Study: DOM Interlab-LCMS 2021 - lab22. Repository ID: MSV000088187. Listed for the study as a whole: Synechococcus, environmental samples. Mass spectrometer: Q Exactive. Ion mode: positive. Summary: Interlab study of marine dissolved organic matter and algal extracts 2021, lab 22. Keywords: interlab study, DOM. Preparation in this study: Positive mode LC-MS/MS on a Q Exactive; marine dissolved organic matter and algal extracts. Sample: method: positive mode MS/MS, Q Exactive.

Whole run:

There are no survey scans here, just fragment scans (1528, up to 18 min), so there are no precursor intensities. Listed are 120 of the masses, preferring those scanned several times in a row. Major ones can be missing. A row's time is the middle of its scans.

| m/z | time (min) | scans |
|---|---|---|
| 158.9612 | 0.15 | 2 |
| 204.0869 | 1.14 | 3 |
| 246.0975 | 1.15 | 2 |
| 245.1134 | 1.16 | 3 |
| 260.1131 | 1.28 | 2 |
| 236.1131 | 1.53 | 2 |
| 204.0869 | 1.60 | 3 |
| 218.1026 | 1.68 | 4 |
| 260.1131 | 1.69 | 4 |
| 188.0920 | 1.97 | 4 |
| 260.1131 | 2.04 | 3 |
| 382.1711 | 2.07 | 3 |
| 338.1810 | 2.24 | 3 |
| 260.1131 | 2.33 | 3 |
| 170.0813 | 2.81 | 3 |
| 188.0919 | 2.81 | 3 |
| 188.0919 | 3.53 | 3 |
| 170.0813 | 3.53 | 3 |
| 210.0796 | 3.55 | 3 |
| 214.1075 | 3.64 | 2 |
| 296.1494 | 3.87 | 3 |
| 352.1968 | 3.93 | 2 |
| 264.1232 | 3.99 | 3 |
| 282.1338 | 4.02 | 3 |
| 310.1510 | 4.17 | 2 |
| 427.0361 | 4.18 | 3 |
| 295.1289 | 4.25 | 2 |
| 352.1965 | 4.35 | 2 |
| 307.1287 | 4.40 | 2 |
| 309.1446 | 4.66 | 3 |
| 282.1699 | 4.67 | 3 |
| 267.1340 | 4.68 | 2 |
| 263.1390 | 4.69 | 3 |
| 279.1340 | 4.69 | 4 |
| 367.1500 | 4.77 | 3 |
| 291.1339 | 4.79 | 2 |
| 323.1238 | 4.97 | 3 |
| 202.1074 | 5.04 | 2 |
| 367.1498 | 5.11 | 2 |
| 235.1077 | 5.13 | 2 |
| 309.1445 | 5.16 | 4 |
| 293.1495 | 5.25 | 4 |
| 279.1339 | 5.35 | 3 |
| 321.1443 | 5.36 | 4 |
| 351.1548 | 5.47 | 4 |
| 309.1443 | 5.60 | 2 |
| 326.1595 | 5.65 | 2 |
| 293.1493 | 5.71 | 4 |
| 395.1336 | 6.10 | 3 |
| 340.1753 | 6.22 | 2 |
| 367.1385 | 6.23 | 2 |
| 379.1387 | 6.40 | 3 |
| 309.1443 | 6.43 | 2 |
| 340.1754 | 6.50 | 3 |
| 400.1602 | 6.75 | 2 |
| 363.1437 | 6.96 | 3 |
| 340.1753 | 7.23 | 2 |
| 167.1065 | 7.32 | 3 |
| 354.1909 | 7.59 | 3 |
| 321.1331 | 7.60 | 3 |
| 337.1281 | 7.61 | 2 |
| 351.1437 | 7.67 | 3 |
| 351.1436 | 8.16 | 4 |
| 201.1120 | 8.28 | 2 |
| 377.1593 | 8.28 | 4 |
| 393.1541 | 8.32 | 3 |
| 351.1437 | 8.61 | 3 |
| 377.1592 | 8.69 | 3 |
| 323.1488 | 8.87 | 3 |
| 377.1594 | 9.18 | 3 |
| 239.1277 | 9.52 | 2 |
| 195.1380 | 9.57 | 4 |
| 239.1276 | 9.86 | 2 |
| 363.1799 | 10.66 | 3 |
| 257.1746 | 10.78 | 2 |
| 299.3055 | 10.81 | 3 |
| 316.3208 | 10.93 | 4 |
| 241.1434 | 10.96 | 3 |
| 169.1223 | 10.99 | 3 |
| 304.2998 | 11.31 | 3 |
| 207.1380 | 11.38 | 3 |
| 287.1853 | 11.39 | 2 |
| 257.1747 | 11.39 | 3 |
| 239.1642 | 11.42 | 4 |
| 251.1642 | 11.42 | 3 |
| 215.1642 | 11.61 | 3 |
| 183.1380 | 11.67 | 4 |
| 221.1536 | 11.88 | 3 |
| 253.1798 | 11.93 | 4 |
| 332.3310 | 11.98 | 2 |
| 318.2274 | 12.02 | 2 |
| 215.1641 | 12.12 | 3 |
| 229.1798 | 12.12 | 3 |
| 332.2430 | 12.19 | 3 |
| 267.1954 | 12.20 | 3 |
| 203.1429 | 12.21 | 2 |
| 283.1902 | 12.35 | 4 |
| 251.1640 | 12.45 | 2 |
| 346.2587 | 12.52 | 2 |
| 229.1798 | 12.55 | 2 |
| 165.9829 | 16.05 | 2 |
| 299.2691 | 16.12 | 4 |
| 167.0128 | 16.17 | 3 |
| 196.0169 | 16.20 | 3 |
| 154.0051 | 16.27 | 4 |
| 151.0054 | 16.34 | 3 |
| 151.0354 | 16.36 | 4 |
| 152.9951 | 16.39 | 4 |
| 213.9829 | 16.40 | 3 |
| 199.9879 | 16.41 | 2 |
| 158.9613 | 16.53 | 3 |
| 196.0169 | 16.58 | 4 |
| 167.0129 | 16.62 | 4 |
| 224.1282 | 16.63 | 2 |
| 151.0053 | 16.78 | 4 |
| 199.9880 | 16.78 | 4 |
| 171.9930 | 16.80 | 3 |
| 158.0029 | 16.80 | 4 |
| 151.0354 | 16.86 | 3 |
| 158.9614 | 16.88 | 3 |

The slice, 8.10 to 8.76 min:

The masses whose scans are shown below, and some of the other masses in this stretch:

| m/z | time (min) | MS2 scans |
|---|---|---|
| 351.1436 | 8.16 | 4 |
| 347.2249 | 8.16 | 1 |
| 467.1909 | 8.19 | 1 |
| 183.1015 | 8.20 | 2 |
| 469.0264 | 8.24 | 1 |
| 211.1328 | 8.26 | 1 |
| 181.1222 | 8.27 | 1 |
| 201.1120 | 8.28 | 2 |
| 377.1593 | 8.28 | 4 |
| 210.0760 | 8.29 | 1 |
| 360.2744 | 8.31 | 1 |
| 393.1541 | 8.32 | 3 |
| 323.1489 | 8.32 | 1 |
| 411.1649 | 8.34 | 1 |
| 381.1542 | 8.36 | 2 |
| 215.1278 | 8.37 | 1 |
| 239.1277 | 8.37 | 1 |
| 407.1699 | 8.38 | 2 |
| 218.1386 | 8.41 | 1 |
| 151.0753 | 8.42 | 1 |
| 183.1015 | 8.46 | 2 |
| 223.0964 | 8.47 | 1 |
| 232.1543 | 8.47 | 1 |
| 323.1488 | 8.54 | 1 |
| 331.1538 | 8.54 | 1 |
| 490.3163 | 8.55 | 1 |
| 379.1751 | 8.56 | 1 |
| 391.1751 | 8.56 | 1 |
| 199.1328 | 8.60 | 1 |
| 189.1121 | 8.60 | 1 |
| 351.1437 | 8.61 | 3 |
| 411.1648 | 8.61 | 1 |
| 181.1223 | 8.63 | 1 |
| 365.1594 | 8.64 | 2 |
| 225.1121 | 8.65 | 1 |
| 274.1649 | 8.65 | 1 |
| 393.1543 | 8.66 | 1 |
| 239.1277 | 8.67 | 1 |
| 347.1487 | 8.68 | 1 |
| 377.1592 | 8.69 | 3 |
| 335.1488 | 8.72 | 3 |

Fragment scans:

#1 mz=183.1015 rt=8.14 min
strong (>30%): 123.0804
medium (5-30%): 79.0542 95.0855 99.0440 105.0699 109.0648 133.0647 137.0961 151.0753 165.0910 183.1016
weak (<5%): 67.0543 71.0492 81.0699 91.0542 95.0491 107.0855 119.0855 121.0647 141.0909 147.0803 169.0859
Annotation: Ion formula C10H15O3+; adduct and structure open.
Peaks:
  183.1016 precursor
  165.0910 C10H13O2+ (H2O lost)
  151.0753 C9H11O2+ (CH4O lost)
  137.0961 C9H13O+ (CH2O2 lost)
  133.0647 C9H9O+
  123.0804 C8H11O+ (C2H4O2 lost)
  119.0855 C9H11+ (CH2O2 + H2O lost)
  109.0648 C7H9O+ (C3H6O2 lost)
  105.0699 C8H9+ (C2H6O3 lost)
  99.0440 C5H7O2+ (C5H8O lost)
  95.0855 C7H11+ (C3H4O3 lost)
  81.0699 C6H9+
  79.0542 C6H7+

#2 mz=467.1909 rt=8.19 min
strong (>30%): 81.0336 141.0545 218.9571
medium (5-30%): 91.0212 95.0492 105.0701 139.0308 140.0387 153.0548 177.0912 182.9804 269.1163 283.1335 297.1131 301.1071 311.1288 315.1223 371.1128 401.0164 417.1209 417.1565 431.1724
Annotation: By mass alone: 153.0548 C8H9O3+, 141.0545 C7H9O3+, 105.0701 C8H9+, 95.0492 C6H7O+, 81.0336 C5H5O+.

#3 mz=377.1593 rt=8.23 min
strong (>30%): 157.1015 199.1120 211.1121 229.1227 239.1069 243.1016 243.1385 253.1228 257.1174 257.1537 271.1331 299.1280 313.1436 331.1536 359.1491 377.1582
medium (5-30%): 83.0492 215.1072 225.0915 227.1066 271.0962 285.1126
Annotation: Ion formula C20H25O7+; adduct and structure open.
Peaks:
  377.1582 precursor
  359.1491 C20H23O6+ (H2O lost)
  331.1536 C19H23O5+ (CH2O2 lost)
  313.1436 C19H21O4+ (CH2O2 + H2O lost)
  299.1280 C18H19O4+ (C2H6O3 lost)
  285.1126 C17H17O4+ (C3H8O3 lost)
  271.1331 C17H19O3+
  271.0962 C16H15O4+
  257.1537 C17H21O2+
  257.1174 C16H17O3+
  253.1228 C17H17O2+
  243.1385 C16H19O2+
  243.1016 C15H15O3+
  239.1069 C16H15O2+
  229.1227 C15H17O2+
  227.1066 C15H15O2+
  225.0915 C15H13O2+
  215.1072 C14H15O2+
  211.1121 C15H15O+
  199.1120 C14H15O+
  157.1015 C12H13+
  83.0492 C5H7O+

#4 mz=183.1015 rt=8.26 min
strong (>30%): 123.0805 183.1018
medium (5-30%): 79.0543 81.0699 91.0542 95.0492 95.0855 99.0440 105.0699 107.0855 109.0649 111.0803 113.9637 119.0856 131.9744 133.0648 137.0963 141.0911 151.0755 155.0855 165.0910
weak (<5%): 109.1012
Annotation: Ion formula C10H15O3+; adduct and structure open.
Peaks:
  183.1018 precursor
  165.0910 C10H13O2+ (H2O lost)
  151.0755 C9H11O2+ (CH4O lost)
  141.0911 C8H13O2+ (C2H2O lost)
  137.0963 C9H13O+ (CH2O2 lost)
  133.0648 C9H9O+
  123.0805 C8H11O+ (C2H4O2 lost)
  119.0856 C9H11+ (CH2O2 + H2O lost)
  111.0803 C7H11O+ (C3H4O2 lost)
  109.1012 C8H13+ (C2H2O3 lost)
  109.0649 C7H9O+ (C3H6O2 lost)
  107.0855 C8H11+ (C2H4O3 lost)
  105.0699 C8H9+ (C2H6O3 lost)
  99.0440 C5H7O2+ (C5H8O lost)
  95.0855 C7H11+ (C3H4O3 lost)
  95.0492 C6H7O+ (C4H8O2 lost)
  91.0542 C7H7+ (C3H8O3 lost)
  81.0699 C6H9+
  79.0543 C6H7+

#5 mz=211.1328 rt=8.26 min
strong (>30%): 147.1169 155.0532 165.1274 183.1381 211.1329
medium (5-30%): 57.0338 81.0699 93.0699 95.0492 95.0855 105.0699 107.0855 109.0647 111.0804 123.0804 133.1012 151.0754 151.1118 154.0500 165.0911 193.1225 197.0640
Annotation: Ion formula C12H19O3+; adduct and structure open.
Peaks:
  211.1329 precursor
  193.1225 C12H17O2+ (H2O lost)
  183.1381 C11H19O2+ (CO lost)
  165.1274 C11H17O+ (CH2O2 lost)
  165.0911 C10H13O2+ (C2H6O lost)
  151.1118 C10H15O+ (C2H4O2 lost)
  151.0754 C9H11O2+ (C3H8O lost)
  147.1169 C11H15+ (CH2O2 + H2O lost)
  133.1012 C10H13+ (C2H6O3 lost)
  123.0804 C8H11O+ (C4H8O2 lost)
  111.0804 C7H11O+
  109.0647 C7H9O+
  107.0855 C8H11+
  105.0699 C8H9+
  95.0855 C7H11+
  95.0492 C6H7O+
  93.0699 C7H9+
  81.0699 C6H9+
  57.0338 C3H5O+

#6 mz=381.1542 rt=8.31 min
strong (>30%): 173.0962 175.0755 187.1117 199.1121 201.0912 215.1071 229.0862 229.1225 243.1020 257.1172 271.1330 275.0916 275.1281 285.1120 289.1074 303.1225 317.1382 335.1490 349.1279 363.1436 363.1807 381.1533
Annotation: C19H25O8+; most likely C19H24O8 as [M+H]+. No structure assigned.
Peaks:
  381.1533 precursor
  363.1436 C19H23O7+ (H2O lost)
  349.1279 C18H21O7+ (CH4O lost)
  335.1490 C18H23O6+ (CH2O2 lost)
  317.1382 C18H21O5+ (CH2O2 + H2O lost)
  303.1225 C17H19O5+ (C2H6O3 lost)
  289.1074 C16H17O5+ (C3H8O3 lost)
  285.1120 C17H17O4+
  275.1281 C16H19O4+
  275.0916 C15H15O5+
  271.1330 C17H19O3+
  257.1172 C16H17O3+
  243.1020 C15H15O3+
  229.1225 C15H17O2+
  229.0862 C14H13O3+
  215.1071 C14H15O2+
  201.0912 C13H13O2+
  199.1121 C14H15O+
  187.1117 C13H15O+
  175.0755 C11H11O2+
  173.0962 C12H13O+

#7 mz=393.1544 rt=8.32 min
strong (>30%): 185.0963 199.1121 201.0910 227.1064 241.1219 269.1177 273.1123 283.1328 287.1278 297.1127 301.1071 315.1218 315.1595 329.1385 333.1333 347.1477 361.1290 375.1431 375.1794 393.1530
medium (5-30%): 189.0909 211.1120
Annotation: Ion formula C20H25O8+; adduct and structure open.
Peaks:
  393.1530 precursor
  375.1431 C20H23O7+ (H2O lost)
  361.1290 C19H21O7+ (CH4O lost)
  347.1477 C19H23O6+ (CH2O2 lost)
  333.1333 C18H21O6+ (C2H4O2 lost)
  329.1385 C19H21O5+ (CH2O2 + H2O lost)
  315.1595 C19H23O4+ (CH2O4 lost)
  315.1218 C18H19O5+ (C2H6O3 lost)
  301.1071 C17H17O5+ (C3H8O3 lost)
  297.1127 C18H17O4+
  287.1278 C17H19O4+
  283.1328 C18H19O3+
  273.1123 C16H17O4+
  269.1177 C17H17O3+
  241.1219 C16H17O2+
  227.1064 C15H15O2+
  211.1120 C15H15O+
  201.0910 C13H13O2+
  199.1121 C14H15O+
  189.0909 C12H13O2+
  185.0963 C13H13O+

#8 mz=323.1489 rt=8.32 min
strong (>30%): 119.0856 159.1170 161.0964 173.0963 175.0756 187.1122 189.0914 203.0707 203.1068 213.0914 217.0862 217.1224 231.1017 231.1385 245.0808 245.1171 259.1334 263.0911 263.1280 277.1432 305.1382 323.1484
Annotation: C17H23O6+; most likely C17H22O6 as [M+H]+. No structure assigned.
Candidates for C17H22O6 [M+H]+, with the chance of each:
  CC(C)(C)C12CC3OC(=O)C4(CCCC34C13COC(=O)C3O)O2: 0.07
  CC1CCC23C4C(=O)OC2(OC2OC(=O)C4C2(C)C3(C)C)C1O: 0.05
  not listed: 0.88
Peaks:
  323.1484 precursor
  305.1382 C17H21O5+ (H2O lost)
  277.1432 C16H21O4+ (CH2O2 lost)
  263.1280 C15H19O4+ (C2H4O2 lost)
  263.0911 C14H15O5+ (C3H8O lost)
  259.1334 C16H19O3+ (CH2O2 + H2O lost)
  245.1171 C15H17O3+ (C2H6O3 lost)
  245.0808 C14H13O4+
  231.1385 C15H19O2+ (C2H4O4 lost)
  231.1017 C14H15O3+ (C3H8O3 lost)
  217.1224 C14H17O2+
  217.0862 C13H13O3+
  213.0914 C14H13O2+
  203.1068 C13H15O2+
  203.0707 C12H11O3+
  189.0914 C12H13O2+
  187.1122 C13H15O+
  175.0756 C11H11O2+
  173.0963 C12H13O+
  161.0964 C11H13O+
  159.1170 C12H15+
  119.0856 C9H11+

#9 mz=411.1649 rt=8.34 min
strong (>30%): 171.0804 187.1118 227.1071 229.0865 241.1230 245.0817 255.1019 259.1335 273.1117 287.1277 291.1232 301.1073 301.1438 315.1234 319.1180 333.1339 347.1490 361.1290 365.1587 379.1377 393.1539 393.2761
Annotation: C20H27O9+; most likely C20H26O9 as [M+H]+. No structure assigned.
Candidates for C20H26O9 [M+H]+, with the chance of each:
  COC(=O)C(C)C1OC(=O)C=C2C1C(O)C1OC(=O)C3(C)CC(O)C(O)C2(C)C13 (in silico): 0.08
  COC(=O)C(C)C1OC(=O)CC2C1C(O)C1OC(=O)C3(C)C(O)C4OC4C2(C)C13 (in silico): 0.05
  COC1C2OC(=O)C(C3(O)C4OC4C4(CC(C(C)O)C(=O)O4)C13C)C21OC1(C)C: 0.05
  not listed: 0.82
Peaks:
  393.1539 C20H25O8+ (H2O lost)
  379.1377 C19H23O8+ (CH4O lost)
  365.1587 C19H25O7+ (CH2O2 lost)
  361.1290 C19H21O7+
  347.1490 C19H23O6+ (CH2O2 + H2O lost)
  333.1339 C18H21O6+ (C2H6O3 lost)
  319.1180 C17H19O6+ (C3H8O3 lost)
  315.1234 C18H19O5+
  301.1438 C18H21O4+
  301.1073 C17H17O5+
  291.1232 C16H19O5+
  287.1277 C17H19O4+
  273.1117 C16H17O4+
  259.1335 C16H19O3+
  245.0817 C14H13O4+
  241.1230 C16H17O2+
  229.0865 C14H13O3+
  227.1071 C15H15O2+
  187.1118 C13H15O+
  171.0804 C12H11O+

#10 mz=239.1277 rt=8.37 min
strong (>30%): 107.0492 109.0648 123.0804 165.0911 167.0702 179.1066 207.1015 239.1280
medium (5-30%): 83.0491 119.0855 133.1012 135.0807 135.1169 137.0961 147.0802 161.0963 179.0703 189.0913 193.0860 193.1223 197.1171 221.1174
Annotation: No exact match. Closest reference: Methyl jasmonate, CCC=CCC1C(=O)CCC1CC(=O)OC ([M+H]+ 225.1485), shifted by +13.9793 (+O -H2). (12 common, 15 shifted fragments) That gives C13H18O4 ([M+H]+). Treat the relationship as a lead only.
Peaks:
  239.1280 precursor
  221.1174 C13H17O3+ (H2O lost)
  207.1015 C12H15O3+ (CH4O lost)
  193.1223 C12H17O2+ (CH2O2 lost)
  189.0913 C12H13O2+
  179.1066 C11H15O2+ (C2H4O2 lost)
  179.0703 C10H11O3+ (C3H8O lost)
  165.0911 C10H13O2+ (C3H6O2 lost)
  161.0963 C11H13O+ (C2H6O3 lost)
  147.0802 C10H11O+ (C3H8O3 lost)
  137.0961 C9H13O+
  135.0807 C9H11O+
  133.1012 C10H13+
  123.0804 C8H11O+
  119.0855 C9H11+
  109.0648 C7H9O+
  107.0492 C7H7O+
  83.0491 C5H7O+

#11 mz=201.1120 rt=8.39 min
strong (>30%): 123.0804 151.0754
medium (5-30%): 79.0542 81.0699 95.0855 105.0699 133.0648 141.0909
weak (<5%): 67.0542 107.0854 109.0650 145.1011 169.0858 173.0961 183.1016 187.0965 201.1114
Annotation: Ion formula C10H17O4+; adduct and structure open.
Peaks:
  201.1114 precursor
  183.1016 C10H15O3+ (H2O lost)
  151.0754 C9H11O2+
  141.0909 C8H13O2+ (C2H4O2 lost)
  133.0648 C9H9O+
  123.0804 C8H11O+ (C2H6O3 lost)
  105.0699 C8H9+
  95.0855 C7H11+
  81.0699 C6H9+
  79.0542 C6H7+

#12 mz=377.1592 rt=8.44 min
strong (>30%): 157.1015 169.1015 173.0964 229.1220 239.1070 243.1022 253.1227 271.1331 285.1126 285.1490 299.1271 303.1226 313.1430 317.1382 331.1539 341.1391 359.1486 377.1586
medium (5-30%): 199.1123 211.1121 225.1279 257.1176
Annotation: C20H25O7+; most likely C20H24O7 as [M+H]+. No structure assigned.
Peaks:
  377.1586 precursor
  359.1486 C20H23O6+ (H2O lost)
  341.1391 C20H21O5+ (2 H2O lost)
  331.1539 C19H23O5+ (CH2O2 lost)
  317.1382 C18H21O5+ (C2H4O2 lost)
  313.1430 C19H21O4+ (CH2O2 + H2O lost)
  303.1226 C17H19O5+ (C3H6O2 lost)
  299.1271 C18H19O4+ (C2H6O3 lost)
  285.1490 C18H21O3+ (C2H4O4 lost)
  285.1126 C17H17O4+ (C3H8O3 lost)
  271.1331 C17H19O3+
  257.1176 C16H17O3+
  253.1227 C17H17O2+
  243.1022 C15H15O3+
  239.1070 C16H15O2+
  229.1220 C15H17O2+
  225.1279 C16H17O+
  211.1121 C15H15O+
  199.1123 C14H15O+
  173.0964 C12H13O+
  169.1015 C13H13+
  157.1015 C12H13+

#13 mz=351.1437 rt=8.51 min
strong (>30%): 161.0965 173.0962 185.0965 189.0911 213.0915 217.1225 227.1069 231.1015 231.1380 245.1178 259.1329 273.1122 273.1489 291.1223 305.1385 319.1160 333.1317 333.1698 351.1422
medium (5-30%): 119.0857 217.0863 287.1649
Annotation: C18H23O7+; most likely C18H22O7 as [M+H]+. No structure assigned.
Peaks:
  351.1422 precursor
  305.1385 C17H21O5+ (CH2O2 lost)
  291.1223 C16H19O5+ (C2H4O2 lost)
  273.1489 C17H21O3+ (CH2O4 lost)
  273.1122 C16H17O4+ (C2H6O3 lost)
  259.1329 C16H19O3+ (C2H4O4 lost)
  245.1178 C15H17O3+
  231.1380 C15H19O2+
  231.1015 C14H15O3+
  227.1069 C15H15O2+
  217.1225 C14H17O2+
  217.0863 C13H13O3+
  213.0915 C14H13O2+
  189.0911 C12H13O2+
  185.0965 C13H13O+
  173.0962 C12H13O+
  161.0965 C11H13O+
  119.0857 C9H11+

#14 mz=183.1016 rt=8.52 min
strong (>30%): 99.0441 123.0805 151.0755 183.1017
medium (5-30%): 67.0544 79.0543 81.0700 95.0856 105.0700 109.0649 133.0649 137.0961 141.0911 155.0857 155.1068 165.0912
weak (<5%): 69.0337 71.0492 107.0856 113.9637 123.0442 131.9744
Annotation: Ion formula C10H15O3+; adduct and structure open.
Peaks:
  183.1017 precursor
  165.0912 C10H13O2+ (H2O lost)
  155.1068 C9H15O2+ (CO lost)
  151.0755 C9H11O2+ (CH4O lost)
  141.0911 C8H13O2+ (C2H2O lost)
  137.0961 C9H13O+ (CH2O2 lost)
  133.0649 C9H9O+
  123.0805 C8H11O+ (C2H4O2 lost)
  123.0442 C7H7O2+ (C3H8O lost)
  109.0649 C7H9O+ (C3H6O2 lost)
  105.0700 C8H9+ (C2H6O3 lost)
  99.0441 C5H7O2+ (C5H8O lost)
  95.0856 C7H11+ (C3H4O3 lost)
  81.0700 C6H9+
  79.0543 C6H7+
  71.0492 C4H7O+
  69.0337 C4H5O+
  67.0544 C5H7+

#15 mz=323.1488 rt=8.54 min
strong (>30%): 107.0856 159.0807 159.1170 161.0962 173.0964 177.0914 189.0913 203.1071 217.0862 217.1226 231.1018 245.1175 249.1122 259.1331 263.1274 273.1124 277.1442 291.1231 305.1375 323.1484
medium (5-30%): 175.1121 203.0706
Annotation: C17H23O6+; most likely C17H22O6 as [M+H]+. No structure assigned.
Peaks:
  323.1484 precursor
  305.1375 C17H21O5+ (H2O lost)
  291.1231 C16H19O5+ (CH4O lost)
  277.1442 C16H21O4+ (CH2O2 lost)
  273.1124 C16H17O4+
  263.1274 C15H19O4+ (C2H4O2 lost)
  259.1331 C16H19O3+ (CH2O2 + H2O lost)
  249.1122 C14H17O4+ (C3H6O2 lost)
  245.1175 C15H17O3+ (C2H6O3 lost)
  231.1018 C14H15O3+ (C3H8O3 lost)
  217.1226 C14H17O2+
  217.0862 C13H13O3+
  203.1071 C13H15O2+
  203.0706 C12H11O3+
  189.0913 C12H13O2+
  177.0914 C11H13O2+
  175.1121 C12H15O+
  173.0964 C12H13O+
  161.0962 C11H13O+
  159.1170 C12H15+
  159.0807 C11H11O+
  107.0856 C8H11+

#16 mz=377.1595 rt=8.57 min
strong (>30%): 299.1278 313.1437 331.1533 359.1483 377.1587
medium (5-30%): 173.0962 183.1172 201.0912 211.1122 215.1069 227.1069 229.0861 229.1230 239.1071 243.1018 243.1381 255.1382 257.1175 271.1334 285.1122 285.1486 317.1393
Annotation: Ion formula C20H25O7+; adduct and structure open.
Peaks:
  377.1587 precursor
  359.1483 C20H23O6+ (H2O lost)
  331.1533 C19H23O5+ (CH2O2 lost)
  317.1393 C18H21O5+ (C2H4O2 lost)
  313.1437 C19H21O4+ (CH2O2 + H2O lost)
  299.1278 C18H19O4+ (C2H6O3 lost)
  285.1486 C18H21O3+ (C2H4O4 lost)
  285.1122 C17H17O4+ (C3H8O3 lost)
  271.1334 C17H19O3+
  257.1175 C16H17O3+
  255.1382 C17H19O2+
  243.1381 C16H19O2+
  243.1018 C15H15O3+
  239.1071 C16H15O2+
  229.1230 C15H17O2+
  229.0861 C14H13O3+
  227.1069 C15H15O2+
  215.1069 C14H15O2+
  211.1122 C15H15O+
  201.0912 C13H13O2+
  183.1172 C14H15+
  173.0962 C12H13O+

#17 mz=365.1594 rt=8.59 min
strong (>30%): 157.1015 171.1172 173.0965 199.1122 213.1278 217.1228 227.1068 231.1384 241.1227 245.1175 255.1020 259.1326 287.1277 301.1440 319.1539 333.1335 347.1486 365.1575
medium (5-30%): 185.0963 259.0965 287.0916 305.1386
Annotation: Ion formula C19H25O7+; adduct and structure open.
Peaks:
  365.1575 precursor
  347.1486 C19H23O6+ (H2O lost)
  333.1335 C18H21O6+ (CH4O lost)
  319.1539 C18H23O5+ (CH2O2 lost)
  305.1386 C17H21O5+ (C2H4O2 lost)
  301.1440 C18H21O4+ (CH2O2 + H2O lost)
  287.1277 C17H19O4+ (C2H6O3 lost)
  287.0916 C16H15O5+
  259.1326 C16H19O3+
  259.0965 C15H15O4+
  255.1020 C16H15O3+
  245.1175 C15H17O3+
  241.1227 C16H17O2+
  231.1384 C15H19O2+
  227.1068 C15H15O2+
  217.1228 C14H17O2+
  213.1278 C15H17O+
  199.1122 C14H15O+
  185.0963 C13H13O+
  173.0965 C12H13O+
  171.1172 C13H15+
  157.1015 C12H13+

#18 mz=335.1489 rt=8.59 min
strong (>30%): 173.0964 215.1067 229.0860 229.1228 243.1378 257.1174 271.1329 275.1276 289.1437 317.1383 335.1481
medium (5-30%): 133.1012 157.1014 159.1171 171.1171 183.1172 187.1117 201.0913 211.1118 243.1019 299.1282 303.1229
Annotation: Ion formula C18H23O6+; adduct and structure open.
Peaks:
  335.1481 precursor
  317.1383 C18H21O5+ (H2O lost)
  303.1229 C17H19O5+ (CH4O lost)
  299.1282 C18H19O4+ (2 H2O lost)
  289.1437 C17H21O4+ (CH2O2 lost)
  275.1276 C16H19O4+ (C2H4O2 lost)
  271.1329 C17H19O3+ (CH2O2 + H2O lost)
  257.1174 C16H17O3+ (C2H6O3 lost)
  243.1378 C16H19O2+ (C2H4O4 lost)
  243.1019 C15H15O3+ (C3H8O3 lost)
  229.1228 C15H17O2+
  229.0860 C14H13O3+
  215.1067 C14H15O2+
  211.1118 C15H15O+
  201.0913 C13H13O2+
  187.1117 C13H15O+
  183.1172 C14H15+
  173.0964 C12H13O+
  171.1171 C13H15+
  159.1171 C12H15+
  157.1014 C12H13+
  133.1012 C10H13+

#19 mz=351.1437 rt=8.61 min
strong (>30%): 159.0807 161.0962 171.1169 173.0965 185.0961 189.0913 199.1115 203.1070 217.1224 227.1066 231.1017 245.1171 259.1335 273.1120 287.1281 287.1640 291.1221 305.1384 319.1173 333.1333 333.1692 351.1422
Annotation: Ion formula C18H23O7+; adduct and structure open.
Peaks:
  351.1422 precursor
  333.1333 C18H21O6+ (H2O lost)
  319.1173 C17H19O6+ (CH4O lost)
  305.1384 C17H21O5+ (CH2O2 lost)
  291.1221 C16H19O5+ (C2H4O2 lost)
  287.1281 C17H19O4+ (CH2O2 + H2O lost)
  273.1120 C16H17O4+ (C2H6O3 lost)
  259.1335 C16H19O3+ (C2H4O4 lost)
  245.1171 C15H17O3+
  231.1017 C14H15O3+
  227.1066 C15H15O2+
  217.1224 C14H17O2+
  203.1070 C13H15O2+
  199.1115 C14H15O+
  189.0913 C12H13O2+
  185.0961 C13H13O+
  173.0965 C12H13O+
  171.1169 C13H15+
  161.0962 C11H13O+
  159.0807 C11H11O+

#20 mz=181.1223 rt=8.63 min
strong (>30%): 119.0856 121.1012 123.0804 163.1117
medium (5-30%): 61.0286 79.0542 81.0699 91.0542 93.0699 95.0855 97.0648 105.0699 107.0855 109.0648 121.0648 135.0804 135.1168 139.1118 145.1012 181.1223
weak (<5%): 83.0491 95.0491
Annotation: Ion formula C11H17O2+; adduct and structure open.
Peaks:
  181.1223 precursor
  163.1117 C11H15O+ (H2O lost)
  145.1012 C11H13+ (2 H2O lost)
  139.1118 C9H15O+ (C2H2O lost)
  135.1168 C10H15+ (CH2O2 lost)
  135.0804 C9H11O+ (C2H6O lost)
  123.0804 C8H11O+ (C3H6O lost)
  121.1012 C9H13+ (C2H4O2 lost)
  121.0648 C8H9O+ (C3H8O lost)
  119.0856 C9H11+ (C2H6O2 lost)
  109.0648 C7H9O+ (C4H8O lost)
  107.0855 C8H11+ (C3H6O2 lost)
  105.0699 C8H9+ (C3H8O2 lost)
  97.0648 C6H9O+ (C5H8O lost)
  95.0855 C7H11+ (C4H6O2 lost)
  95.0491 C6H7O+ (C5H10O lost)
  93.0699 C7H9+ (C4H8O2 lost)
  91.0542 C7H7+ (C4H10O2 lost)
  83.0491 C5H7O+ (C6H10O lost)
  81.0699 C6H9+
  79.0542 C6H7+
  61.0286 C2H5O2+

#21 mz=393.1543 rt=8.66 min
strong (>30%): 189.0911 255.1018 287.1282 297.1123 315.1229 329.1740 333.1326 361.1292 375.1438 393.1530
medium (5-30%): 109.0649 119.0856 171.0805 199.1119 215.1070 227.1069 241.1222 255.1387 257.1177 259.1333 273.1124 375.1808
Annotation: Ion formula C20H25O8+; adduct and structure open.
Peaks:
  393.1530 precursor
  375.1438 C20H23O7+ (H2O lost)
  361.1292 C19H21O7+ (CH4O lost)
  333.1326 C18H21O6+ (C2H4O2 lost)
  315.1229 C18H19O5+ (C2H6O3 lost)
  297.1123 C18H17O4+
  287.1282 C17H19O4+
  273.1124 C16H17O4+
  259.1333 C16H19O3+
  257.1177 C16H17O3+
  255.1387 C17H19O2+
  255.1018 C16H15O3+
  241.1222 C16H17O2+
  227.1069 C15H15O2+
  215.1070 C14H15O2+
  199.1119 C14H15O+
  189.0911 C12H13O2+
  171.0805 C12H11O+
  119.0856 C9H11+
  109.0649 C7H9O+

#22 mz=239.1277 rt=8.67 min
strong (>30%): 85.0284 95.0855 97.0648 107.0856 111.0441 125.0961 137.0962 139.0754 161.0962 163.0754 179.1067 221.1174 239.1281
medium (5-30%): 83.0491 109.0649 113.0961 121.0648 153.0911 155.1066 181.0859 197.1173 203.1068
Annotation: C13H19O4+; most likely C13H18O4 as [M+H]+. No structure assigned.
Peaks:
  239.1281 precursor
  221.1174 C13H17O3+ (H2O lost)
  203.1068 C13H15O2+ (2 H2O lost)
  197.1173 C11H17O3+ (C2H2O lost)
  181.0859 C10H13O3+ (C3H6O lost)
  179.1067 C11H15O2+ (C2H4O2 lost)
  163.0754 C10H11O2+ (C3H8O2 lost)
  161.0962 C11H13O+ (C2H6O3 lost)
  155.1066 C9H15O2+ (C4H4O2 lost)
  153.0911 C9H13O2+ (C4H6O2 lost)
  139.0754 C8H11O2+
  137.0962 C9H13O+
  125.0961 C8H13O+
  121.0648 C8H9O+
  113.0961 C7H13O+
  111.0441 C6H7O2+
  109.0649 C7H9O+
  107.0856 C8H11+
  97.0648 C6H9O+
  95.0855 C7H11+
  85.0284 C4H5O2+
  83.0491 C5H7O+

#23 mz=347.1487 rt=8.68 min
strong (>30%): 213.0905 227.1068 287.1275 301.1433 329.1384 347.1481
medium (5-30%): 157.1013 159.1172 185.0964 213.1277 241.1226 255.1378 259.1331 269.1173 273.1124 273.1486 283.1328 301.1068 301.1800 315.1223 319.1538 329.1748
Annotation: Ion formula C19H23O6+; adduct and structure open.
Peaks:
  347.1481 precursor
  329.1384 C19H21O5+ (H2O lost)
  319.1538 C18H23O5+ (CO lost)
  315.1223 C18H19O5+ (CH4O lost)
  301.1433 C18H21O4+ (CH2O2 lost)
  301.1068 C17H17O5+ (C2H6O lost)
  287.1275 C17H19O4+ (C2H4O2 lost)
  283.1328 C18H19O3+ (CH2O2 + H2O lost)
  273.1486 C17H21O3+ (C2H2O3 lost)
  273.1124 C16H17O4+ (C3H6O2 lost)
  269.1173 C17H17O3+ (C2H6O3 lost)
  259.1331 C16H19O3+ (C3H4O3 lost)
  255.1378 C17H19O2+ (C2H4O4 lost)
  241.1226 C16H17O2+
  227.1068 C15H15O2+
  213.1277 C15H17O+
  213.0905 C14H13O2+
  185.0964 C13H13O+
  159.1172 C12H15+
  157.1013 C12H13+

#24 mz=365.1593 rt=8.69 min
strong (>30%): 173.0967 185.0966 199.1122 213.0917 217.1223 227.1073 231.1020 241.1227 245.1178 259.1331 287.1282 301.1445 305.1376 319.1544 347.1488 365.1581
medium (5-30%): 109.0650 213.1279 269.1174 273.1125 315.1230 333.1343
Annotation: C19H25O7+; most likely C19H24O7 as [M+H]+. No structure assigned.
Peaks:
  365.1581 precursor
  347.1488 C19H23O6+ (H2O lost)
  333.1343 C18H21O6+ (CH4O lost)
  319.1544 C18H23O5+ (CH2O2 lost)
  315.1230 C18H19O5+
  305.1376 C17H21O5+ (C2H4O2 lost)
  301.1445 C18H21O4+ (CH2O2 + H2O lost)
  287.1282 C17H19O4+ (C2H6O3 lost)
  273.1125 C16H17O4+ (C3H8O3 lost)
  269.1174 C17H17O3+
  259.1331 C16H19O3+
  245.1178 C15H17O3+
  241.1227 C16H17O2+
  231.1020 C14H15O3+
  227.1073 C15H15O2+
  217.1223 C14H17O2+
  213.1279 C15H17O+
  213.0917 C14H13O2+
  199.1122 C14H15O+
  185.0966 C13H13O+
  173.0967 C12H13O+
  109.0650 C7H9O+

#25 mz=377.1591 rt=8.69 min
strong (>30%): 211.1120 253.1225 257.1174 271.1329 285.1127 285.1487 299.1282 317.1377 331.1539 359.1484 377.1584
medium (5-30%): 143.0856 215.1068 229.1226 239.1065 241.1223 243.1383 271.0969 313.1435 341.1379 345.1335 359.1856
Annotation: Ion formula C20H25O7+; adduct and structure open.
Peaks:
  377.1584 precursor
  359.1484 C20H23O6+ (H2O lost)
  345.1335 C19H21O6+ (CH4O lost)
  341.1379 C20H21O5+ (2 H2O lost)
  331.1539 C19H23O5+ (CH2O2 lost)
  317.1377 C18H21O5+ (C2H4O2 lost)
  313.1435 C19H21O4+ (CH2O2 + H2O lost)
  299.1282 C18H19O4+ (C2H6O3 lost)
  285.1487 C18H21O3+ (C2H4O4 lost)
  285.1127 C17H17O4+ (C3H8O3 lost)
  271.1329 C17H19O3+
  271.0969 C16H15O4+
  257.1174 C16H17O3+
  253.1225 C17H17O2+
  243.1383 C16H19O2+
  241.1223 C16H17O2+
  239.1065 C16H15O2+
  229.1226 C15H17O2+
  215.1068 C14H15O2+
  211.1120 C15H15O+
  143.0856 C11H11+

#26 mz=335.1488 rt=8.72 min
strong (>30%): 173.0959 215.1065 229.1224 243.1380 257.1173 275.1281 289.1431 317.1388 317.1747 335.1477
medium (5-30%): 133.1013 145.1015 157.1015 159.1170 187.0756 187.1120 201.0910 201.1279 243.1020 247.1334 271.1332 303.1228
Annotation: Ion formula C18H23O6+; adduct and structure open.
Peaks:
  335.1477 precursor
  317.1388 C18H21O5+ (H2O lost)
  303.1228 C17H19O5+ (CH4O lost)
  289.1431 C17H21O4+ (CH2O2 lost)
  275.1281 C16H19O4+ (C2H4O2 lost)
  271.1332 C17H19O3+ (CH2O2 + H2O lost)
  257.1173 C16H17O3+ (C2H6O3 lost)
  247.1334 C15H19O3+ (C3H4O3 lost)
  243.1380 C16H19O2+ (C2H4O4 lost)
  243.1020 C15H15O3+ (C3H8O3 lost)
  229.1224 C15H17O2+
  215.1065 C14H15O2+
  201.1279 C14H17O+
  201.0910 C13H13O2+
  187.1120 C13H15O+
  187.0756 C12H11O2+
  173.0959 C12H13O+
  159.1170 C12H15+
  157.1015 C12H13+
  145.1015 C11H13+
  133.1013 C10H13+

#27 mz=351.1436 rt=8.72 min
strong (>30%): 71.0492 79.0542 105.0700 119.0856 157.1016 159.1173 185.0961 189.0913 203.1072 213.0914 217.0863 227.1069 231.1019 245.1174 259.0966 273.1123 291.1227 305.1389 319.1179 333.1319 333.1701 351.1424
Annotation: C18H23O7+; most likely C18H22O7 as [M+H]+. No structure assigned.
Candidates for C18H22O7 [M+H]+, with the chance of each:
  CC(C)C1OC(=O)C2=C1C(O)C1OC(=O)C3(C)C(O)C4OC4C2(C)C13: 0.07
  CC1C(=O)OC2CC34C5CC(C(C)(C)C)C3C(=O)OC4(C(=O)O5)C21O: 0.07
  not listed: 0.86
Peaks:
  351.1424 precursor
  319.1179 C17H19O6+ (CH4O lost)
  305.1389 C17H21O5+ (CH2O2 lost)
  291.1227 C16H19O5+ (C2H4O2 lost)
  273.1123 C16H17O4+ (C2H6O3 lost)
  259.0966 C15H15O4+ (C3H8O3 lost)
  245.1174 C15H17O3+
  231.1019 C14H15O3+
  227.1069 C15H15O2+
  217.0863 C13H13O3+
  213.0914 C14H13O2+
  203.1072 C13H15O2+
  189.0913 C12H13O2+
  185.0961 C13H13O+
  159.1173 C12H15+
  157.1016 C12H13+
  119.0856 C9H11+
  105.0700 C8H9+
  79.0542 C6H7+
  71.0492 C4H7O+

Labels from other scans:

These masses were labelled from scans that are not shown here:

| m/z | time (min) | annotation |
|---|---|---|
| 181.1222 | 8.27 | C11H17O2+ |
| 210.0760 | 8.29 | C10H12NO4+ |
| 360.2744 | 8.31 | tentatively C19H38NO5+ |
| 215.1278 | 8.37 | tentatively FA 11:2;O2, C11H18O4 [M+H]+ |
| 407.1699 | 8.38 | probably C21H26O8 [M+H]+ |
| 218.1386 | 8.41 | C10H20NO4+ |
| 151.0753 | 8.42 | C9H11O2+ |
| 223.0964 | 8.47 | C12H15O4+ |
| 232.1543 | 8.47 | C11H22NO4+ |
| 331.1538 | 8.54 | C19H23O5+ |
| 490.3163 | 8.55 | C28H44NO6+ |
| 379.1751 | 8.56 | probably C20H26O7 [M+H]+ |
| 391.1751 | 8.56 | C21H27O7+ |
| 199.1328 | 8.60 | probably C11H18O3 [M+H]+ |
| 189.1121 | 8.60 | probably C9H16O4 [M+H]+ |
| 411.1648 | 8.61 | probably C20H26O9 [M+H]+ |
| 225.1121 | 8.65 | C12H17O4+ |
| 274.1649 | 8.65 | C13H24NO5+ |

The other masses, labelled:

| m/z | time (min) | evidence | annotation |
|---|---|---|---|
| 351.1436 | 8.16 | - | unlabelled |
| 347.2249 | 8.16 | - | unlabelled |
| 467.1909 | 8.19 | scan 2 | unlabelled |
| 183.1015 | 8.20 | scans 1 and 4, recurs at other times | C10H15O3+ (perhaps background, or a peak's tail) |
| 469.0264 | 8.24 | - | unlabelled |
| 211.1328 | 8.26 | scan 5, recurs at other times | C12H19O3+ (perhaps background, or a peak's tail) |
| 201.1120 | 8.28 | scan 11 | C10H17O4+ |
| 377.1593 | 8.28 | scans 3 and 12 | probably C20H24O7 [M+H]+ |
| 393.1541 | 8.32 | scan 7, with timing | probably [M+H-H2O]+ of the molecule that gives 411.1649 (C20H26O9) |
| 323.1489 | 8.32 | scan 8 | probably C17H22O6 [M+H]+ |
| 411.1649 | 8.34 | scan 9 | probably C20H26O9 [M+H]+ |
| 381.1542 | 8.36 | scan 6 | probably C19H24O8 [M+H]+ |
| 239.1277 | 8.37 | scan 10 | probably C13H18O4 [M+H]+ |
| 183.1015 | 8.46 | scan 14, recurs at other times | C10H15O3+ (perhaps background, or a peak's tail) |
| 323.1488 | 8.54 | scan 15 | probably C17H22O6 [M+H]+ |
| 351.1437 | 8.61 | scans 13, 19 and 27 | probably C18H22O7 [M+H]+ |
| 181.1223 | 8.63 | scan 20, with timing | probably [M+H-H2O]+ of the molecule that gives 199.1328 (C11H18O3) |
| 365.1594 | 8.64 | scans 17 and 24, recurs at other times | probably C19H24O7 [M+H]+ (perhaps background, or a peak's tail) |
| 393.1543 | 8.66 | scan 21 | C20H25O8+ |
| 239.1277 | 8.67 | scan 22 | probably C13H18O4 [M+H]+ |
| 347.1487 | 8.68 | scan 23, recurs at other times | C19H23O6+ (perhaps background, or a peak's tail) |
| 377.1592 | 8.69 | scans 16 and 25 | C20H25O7+ |
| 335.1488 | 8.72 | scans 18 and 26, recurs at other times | C18H23O6+ (perhaps background, or a peak's tail) |

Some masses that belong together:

- At 8.34 min, 2 masses probably come from one molecule, C20H26O9: 411.1649 [M+H]+ and 393.1541 [M+H-H2O]+.
- At 8.60 min, 2 masses probably come from one molecule, C11H18O3: 199.1328 [M+H]+ and 181.1223 [M+H-H2O]+.